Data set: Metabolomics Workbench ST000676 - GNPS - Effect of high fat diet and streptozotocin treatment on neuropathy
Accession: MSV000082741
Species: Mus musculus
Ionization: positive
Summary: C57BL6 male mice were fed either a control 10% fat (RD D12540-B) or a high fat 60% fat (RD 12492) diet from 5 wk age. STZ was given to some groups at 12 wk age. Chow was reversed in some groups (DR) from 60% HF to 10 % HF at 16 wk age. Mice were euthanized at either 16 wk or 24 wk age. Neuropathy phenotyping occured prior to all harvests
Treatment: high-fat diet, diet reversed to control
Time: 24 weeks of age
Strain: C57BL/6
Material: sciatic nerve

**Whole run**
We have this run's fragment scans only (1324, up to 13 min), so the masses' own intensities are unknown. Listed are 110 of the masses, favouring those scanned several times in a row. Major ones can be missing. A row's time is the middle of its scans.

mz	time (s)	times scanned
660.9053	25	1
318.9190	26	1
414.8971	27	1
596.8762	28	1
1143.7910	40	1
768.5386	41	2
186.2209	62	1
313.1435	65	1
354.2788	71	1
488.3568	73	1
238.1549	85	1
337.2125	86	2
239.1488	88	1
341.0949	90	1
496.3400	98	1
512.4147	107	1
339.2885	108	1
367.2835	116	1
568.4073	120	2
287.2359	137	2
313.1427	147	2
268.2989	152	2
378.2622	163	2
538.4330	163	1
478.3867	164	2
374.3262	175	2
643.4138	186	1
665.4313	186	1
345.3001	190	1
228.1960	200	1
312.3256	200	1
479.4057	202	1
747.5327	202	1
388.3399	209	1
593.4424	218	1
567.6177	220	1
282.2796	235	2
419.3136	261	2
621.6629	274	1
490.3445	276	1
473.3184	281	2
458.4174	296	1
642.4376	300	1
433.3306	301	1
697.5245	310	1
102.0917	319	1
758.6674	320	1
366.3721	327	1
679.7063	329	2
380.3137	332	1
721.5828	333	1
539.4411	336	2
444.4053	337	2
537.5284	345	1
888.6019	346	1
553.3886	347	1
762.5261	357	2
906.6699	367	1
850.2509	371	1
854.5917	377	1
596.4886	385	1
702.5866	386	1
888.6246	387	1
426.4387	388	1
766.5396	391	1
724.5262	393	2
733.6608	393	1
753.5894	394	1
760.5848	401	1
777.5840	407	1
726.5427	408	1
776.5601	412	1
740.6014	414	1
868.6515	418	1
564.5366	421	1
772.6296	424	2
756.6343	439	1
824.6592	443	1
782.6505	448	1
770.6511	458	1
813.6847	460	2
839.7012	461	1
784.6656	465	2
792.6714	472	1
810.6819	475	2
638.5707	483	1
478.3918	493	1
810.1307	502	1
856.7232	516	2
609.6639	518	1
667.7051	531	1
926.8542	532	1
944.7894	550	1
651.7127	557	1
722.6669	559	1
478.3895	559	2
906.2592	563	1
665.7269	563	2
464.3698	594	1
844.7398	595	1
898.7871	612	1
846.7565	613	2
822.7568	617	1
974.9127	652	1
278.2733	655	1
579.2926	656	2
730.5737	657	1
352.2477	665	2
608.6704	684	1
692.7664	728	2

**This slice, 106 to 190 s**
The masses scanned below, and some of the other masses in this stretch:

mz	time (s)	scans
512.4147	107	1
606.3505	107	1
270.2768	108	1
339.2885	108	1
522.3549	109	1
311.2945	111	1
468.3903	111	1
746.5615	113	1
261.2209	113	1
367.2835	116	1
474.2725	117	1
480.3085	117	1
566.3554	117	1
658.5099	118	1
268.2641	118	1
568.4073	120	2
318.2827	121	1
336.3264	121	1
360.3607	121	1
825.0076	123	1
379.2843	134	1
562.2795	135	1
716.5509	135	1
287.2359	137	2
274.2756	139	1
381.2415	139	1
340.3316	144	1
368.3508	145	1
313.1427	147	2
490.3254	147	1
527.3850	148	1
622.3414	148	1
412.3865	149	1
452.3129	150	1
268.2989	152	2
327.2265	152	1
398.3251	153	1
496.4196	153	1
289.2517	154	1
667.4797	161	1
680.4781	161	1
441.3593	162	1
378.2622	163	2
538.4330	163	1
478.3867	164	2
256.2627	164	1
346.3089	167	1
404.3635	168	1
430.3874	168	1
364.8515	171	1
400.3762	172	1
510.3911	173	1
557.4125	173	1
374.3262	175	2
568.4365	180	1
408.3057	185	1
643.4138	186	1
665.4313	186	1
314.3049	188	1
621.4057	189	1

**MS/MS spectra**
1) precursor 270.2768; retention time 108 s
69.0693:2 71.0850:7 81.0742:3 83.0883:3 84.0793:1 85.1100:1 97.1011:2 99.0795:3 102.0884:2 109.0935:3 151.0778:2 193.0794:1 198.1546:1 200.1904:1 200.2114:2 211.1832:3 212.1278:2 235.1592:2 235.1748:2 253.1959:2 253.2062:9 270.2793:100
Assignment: Small ions: 71.0850 C5H11+, 69.0693 C5H9+.

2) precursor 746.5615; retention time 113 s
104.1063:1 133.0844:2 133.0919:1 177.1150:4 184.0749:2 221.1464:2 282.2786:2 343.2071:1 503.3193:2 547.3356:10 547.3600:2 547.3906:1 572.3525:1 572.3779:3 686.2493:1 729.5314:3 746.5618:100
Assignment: Tentative composition C37H80NO13+. This scan alone may not settle the call.

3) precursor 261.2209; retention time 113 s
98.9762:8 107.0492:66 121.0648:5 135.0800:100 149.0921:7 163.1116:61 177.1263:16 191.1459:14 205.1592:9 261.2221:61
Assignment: Ion formula C18H29O+; adduct and structure open. Confidence 0.96.
Fragment ions:
  261.2221: precursor
  205.1592: C14H21O+ (loss of C4H8)
  177.1263: C12H17O+ (loss of C6H12)
  163.1116: C11H15O+ (loss of C7H14)
  135.0800: C9H11O+
  121.0648: C8H9O+
  107.0492: C7H7O+

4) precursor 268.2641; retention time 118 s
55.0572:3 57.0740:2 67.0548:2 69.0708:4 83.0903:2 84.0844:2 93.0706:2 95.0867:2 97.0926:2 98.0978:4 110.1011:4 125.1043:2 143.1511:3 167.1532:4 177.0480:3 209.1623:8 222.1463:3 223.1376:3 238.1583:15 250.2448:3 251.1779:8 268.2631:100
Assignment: Small ions: 69.0708 C5H9+, 67.0548 C5H7+.

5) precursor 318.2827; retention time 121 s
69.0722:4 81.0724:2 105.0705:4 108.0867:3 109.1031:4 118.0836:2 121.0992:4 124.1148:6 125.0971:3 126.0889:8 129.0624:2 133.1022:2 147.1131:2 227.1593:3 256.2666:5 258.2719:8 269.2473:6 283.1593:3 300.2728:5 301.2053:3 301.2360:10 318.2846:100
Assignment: Neutral losses: H2O to 300.2728. Small ions: 105.0705 C8H9+.

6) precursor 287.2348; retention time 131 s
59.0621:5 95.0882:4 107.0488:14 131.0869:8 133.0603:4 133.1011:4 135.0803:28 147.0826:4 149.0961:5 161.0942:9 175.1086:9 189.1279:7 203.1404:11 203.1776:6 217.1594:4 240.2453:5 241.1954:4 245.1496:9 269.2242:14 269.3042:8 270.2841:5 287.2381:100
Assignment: Tentative composition C20H31O+. This scan alone may not settle the call.

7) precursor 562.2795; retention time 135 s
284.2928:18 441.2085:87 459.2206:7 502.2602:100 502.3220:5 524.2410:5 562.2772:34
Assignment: Neutral losses: C2H4O2 to 502.2602. Ranked ion formulas (unconfirmed): C33H40NO7+, score 0.31; C31H41NNaO7+, score 0.08.

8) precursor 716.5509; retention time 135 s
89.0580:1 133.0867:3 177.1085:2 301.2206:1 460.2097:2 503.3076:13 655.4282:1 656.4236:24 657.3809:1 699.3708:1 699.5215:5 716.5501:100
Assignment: C36H78NO12+; most likely C36H74O12 as [M+NH4]+. No structure assigned.

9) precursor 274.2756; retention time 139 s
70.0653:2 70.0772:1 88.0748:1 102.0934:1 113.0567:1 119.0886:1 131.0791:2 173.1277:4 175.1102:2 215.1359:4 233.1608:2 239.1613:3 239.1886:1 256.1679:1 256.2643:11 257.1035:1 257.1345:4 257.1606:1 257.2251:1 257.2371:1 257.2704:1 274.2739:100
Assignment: Tentative composition C16H36NO2+.

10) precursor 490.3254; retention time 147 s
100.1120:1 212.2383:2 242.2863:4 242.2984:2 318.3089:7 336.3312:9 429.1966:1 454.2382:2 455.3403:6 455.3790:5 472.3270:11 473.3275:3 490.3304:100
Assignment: Tentative composition C25H49NO6P+. This scan alone may not settle the call.

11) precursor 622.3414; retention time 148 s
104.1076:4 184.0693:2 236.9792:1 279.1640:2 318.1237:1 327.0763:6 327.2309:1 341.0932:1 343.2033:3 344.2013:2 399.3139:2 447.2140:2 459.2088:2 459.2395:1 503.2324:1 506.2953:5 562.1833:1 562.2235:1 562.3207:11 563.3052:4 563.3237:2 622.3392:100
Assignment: Neutral losses: C2H4O2 to 562.3207. Small ions: 104.1076 C5H14NO+. Commonly read as 104.1076 (choline), though other structures fit.

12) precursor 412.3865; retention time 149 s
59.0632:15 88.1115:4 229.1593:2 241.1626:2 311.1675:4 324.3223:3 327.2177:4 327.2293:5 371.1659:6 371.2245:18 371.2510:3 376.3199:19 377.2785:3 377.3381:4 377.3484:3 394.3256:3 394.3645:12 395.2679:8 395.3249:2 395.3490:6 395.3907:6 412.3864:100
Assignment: Neutral losses: H2O + NH3 to 377.3484. Small ions: 88.1115 C5H14N+.

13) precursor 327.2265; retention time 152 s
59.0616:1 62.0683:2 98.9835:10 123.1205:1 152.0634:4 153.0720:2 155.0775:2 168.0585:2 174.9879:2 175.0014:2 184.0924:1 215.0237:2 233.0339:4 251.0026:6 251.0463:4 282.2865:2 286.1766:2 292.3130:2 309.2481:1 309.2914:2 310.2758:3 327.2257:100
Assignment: Unknown.

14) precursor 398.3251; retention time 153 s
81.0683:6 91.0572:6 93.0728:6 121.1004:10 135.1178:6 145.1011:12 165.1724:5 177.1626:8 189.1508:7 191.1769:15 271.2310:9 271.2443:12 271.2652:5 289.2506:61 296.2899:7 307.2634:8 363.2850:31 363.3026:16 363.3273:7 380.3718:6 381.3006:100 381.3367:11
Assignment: Tentative composition C23H44NO4+. This scan alone may not settle the call. Confidence 0.77.
Fragment ions:
  381.3006: C23H41O4+ (loss of NH3)
  307.2634: C20H35O2+ (loss of C3H9NO2)
  289.2506: C20H33O+
  177.1626: C13H21+
  145.1011: C11H13+
  121.1004: C9H13+

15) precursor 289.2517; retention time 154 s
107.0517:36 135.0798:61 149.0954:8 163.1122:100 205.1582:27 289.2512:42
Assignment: Ion formula C20H33O+; adduct and structure open. Confidence 0.99.
Fragment ions:
  289.2512: precursor
  205.1582: C14H21O+ (loss of C6H12)
  163.1122: C11H15O+
  149.0954: C10H13O+
  135.0798: C9H11O+

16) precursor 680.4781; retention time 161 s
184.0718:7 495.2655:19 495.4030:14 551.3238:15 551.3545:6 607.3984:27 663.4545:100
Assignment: [M+NH4]+ of C42H63O4P; probably Tris(2,4-di-tert-butylphenyl)phosphate, CC(C)(C)c1ccc(OP(=O)(Oc2ccc(C(C)(C)C)cc2C(C)(C)C)Oc2ccc(C(C)(C)C)cc2C(C)(C)C)c(C(C)(C)C)c1 or a near isomer. Confidence 0.74.
Fragment ions:
  663.4545: C42H64O4P+ (loss of NH3)
  551.3238: C34H48O4P+
  495.2655: C30H40O4P+
  184.0718: C5H15NO4P+
Candidates for C42H63O4P [M+NH4]+, with the chance of each:
  Tris(2,4-di-tert-butylphenyl)phosphate, CC(C)(C)c1ccc(OP(=O)(Oc2ccc(C(C)(C)C)cc2C(C)(C)C)Oc2ccc(C(C)(C)C)cc2C(C)(C)C)c(C(C)(C)C)c1, p=0.36
  something else, p=0.64

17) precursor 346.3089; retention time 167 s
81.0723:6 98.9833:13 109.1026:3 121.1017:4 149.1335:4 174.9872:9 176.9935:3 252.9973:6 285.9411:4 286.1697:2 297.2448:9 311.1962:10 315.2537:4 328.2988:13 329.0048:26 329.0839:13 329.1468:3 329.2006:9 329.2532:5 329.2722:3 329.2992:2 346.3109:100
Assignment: Neutral losses: H2O to 328.2988. Small ions: 121.1017 C9H13+.

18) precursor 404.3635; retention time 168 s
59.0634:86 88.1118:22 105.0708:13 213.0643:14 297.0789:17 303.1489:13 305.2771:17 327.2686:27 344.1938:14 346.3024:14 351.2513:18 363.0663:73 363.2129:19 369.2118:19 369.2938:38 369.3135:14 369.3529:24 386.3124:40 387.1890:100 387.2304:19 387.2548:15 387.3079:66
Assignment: Small ions: 105.0708 C8H9+, 88.1118 C5H14N+.

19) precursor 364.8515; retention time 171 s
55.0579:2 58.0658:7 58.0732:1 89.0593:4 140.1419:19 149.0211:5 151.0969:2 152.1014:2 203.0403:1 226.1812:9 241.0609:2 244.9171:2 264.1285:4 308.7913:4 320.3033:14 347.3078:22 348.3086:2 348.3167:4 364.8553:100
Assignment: Small ions: 89.0593 C4H9O2+, 58.0658 C3H8N+. Commonly read as 89.0593 (polyethylene glycol unit), though other structures fit.

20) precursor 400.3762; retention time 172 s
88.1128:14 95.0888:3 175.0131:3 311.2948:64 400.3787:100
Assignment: Tentative composition C24H50NO3+. Confidence 0.72.
Fragment ions:
  400.3787: precursor
  311.2948: C20H39O2+ (loss of C4H11NO)
  88.1128: C5H14N+
Candidates for C24H50NO3 [M]+, with the chance of each:
  2-hydroxyethyl-dimethyl-(2-octadecanoyloxyethyl)azanium, CCCCCCCCCCCCCCCCCC(=O)OCC[N+](C)(C)CCO, p=0.14
  something else, p=0.86

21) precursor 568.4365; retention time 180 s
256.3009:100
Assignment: Ranked ion formulas (unconfirmed): C36H58NO4+, score 0.33.

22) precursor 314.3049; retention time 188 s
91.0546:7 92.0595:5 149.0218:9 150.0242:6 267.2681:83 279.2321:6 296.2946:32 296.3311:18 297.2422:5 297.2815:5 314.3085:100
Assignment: C19H40NO2+; most likely C19H39NO2 as [M+H]+. No structure assigned. Confidence 0.92.
Fragment ions:
  314.3085: precursor
  296.2946: C19H38NO+ (loss of H2O)
  267.2681: C18H35O+ (loss of CH5NO)
  91.0546: C7H7+

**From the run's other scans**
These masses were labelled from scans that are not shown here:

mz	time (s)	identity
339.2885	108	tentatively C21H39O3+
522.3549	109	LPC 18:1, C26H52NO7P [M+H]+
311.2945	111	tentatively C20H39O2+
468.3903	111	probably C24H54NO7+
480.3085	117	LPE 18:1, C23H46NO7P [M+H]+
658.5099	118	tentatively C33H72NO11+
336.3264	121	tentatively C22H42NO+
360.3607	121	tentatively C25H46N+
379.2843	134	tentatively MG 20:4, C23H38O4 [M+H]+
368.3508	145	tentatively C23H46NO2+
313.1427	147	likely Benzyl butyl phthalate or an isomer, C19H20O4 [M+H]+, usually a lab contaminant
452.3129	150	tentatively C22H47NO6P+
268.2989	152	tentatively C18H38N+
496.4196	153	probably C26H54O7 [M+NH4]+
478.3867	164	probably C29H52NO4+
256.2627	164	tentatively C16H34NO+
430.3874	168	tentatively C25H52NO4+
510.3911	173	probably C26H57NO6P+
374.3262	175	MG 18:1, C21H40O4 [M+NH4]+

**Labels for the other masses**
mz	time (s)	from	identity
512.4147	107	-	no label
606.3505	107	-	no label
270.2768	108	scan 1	no label
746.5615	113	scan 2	tentatively C37H80NO13+
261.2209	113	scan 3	C18H29O+
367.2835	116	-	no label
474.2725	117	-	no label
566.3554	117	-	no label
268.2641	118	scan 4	no label
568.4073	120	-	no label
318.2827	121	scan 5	no label
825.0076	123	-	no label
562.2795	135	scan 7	no label
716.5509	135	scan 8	probably C36H74O12 [M+NH4]+
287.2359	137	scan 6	tentatively C20H31O+
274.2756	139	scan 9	tentatively C16H36NO2+
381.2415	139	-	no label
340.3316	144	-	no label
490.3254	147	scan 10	tentatively C25H49NO6P+
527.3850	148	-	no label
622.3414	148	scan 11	no label
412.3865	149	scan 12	no label
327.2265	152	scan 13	no label
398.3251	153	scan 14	tentatively C23H44NO4+
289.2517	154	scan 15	C20H33O+
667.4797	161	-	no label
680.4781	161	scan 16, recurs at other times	likely Tris(2,4-di-tert-butylphenyl)phosphate or an isomer, C42H63O4P [M+NH4]+, usually a lab contaminant (perhaps background, or a peak's tail)
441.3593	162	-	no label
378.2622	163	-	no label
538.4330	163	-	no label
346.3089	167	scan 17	no label
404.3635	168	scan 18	no label
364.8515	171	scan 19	no label
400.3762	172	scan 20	tentatively C24H50NO3+
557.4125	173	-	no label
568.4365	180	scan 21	no label
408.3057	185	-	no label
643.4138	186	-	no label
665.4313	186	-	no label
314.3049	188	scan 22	probably C19H39NO2 [M+H]+
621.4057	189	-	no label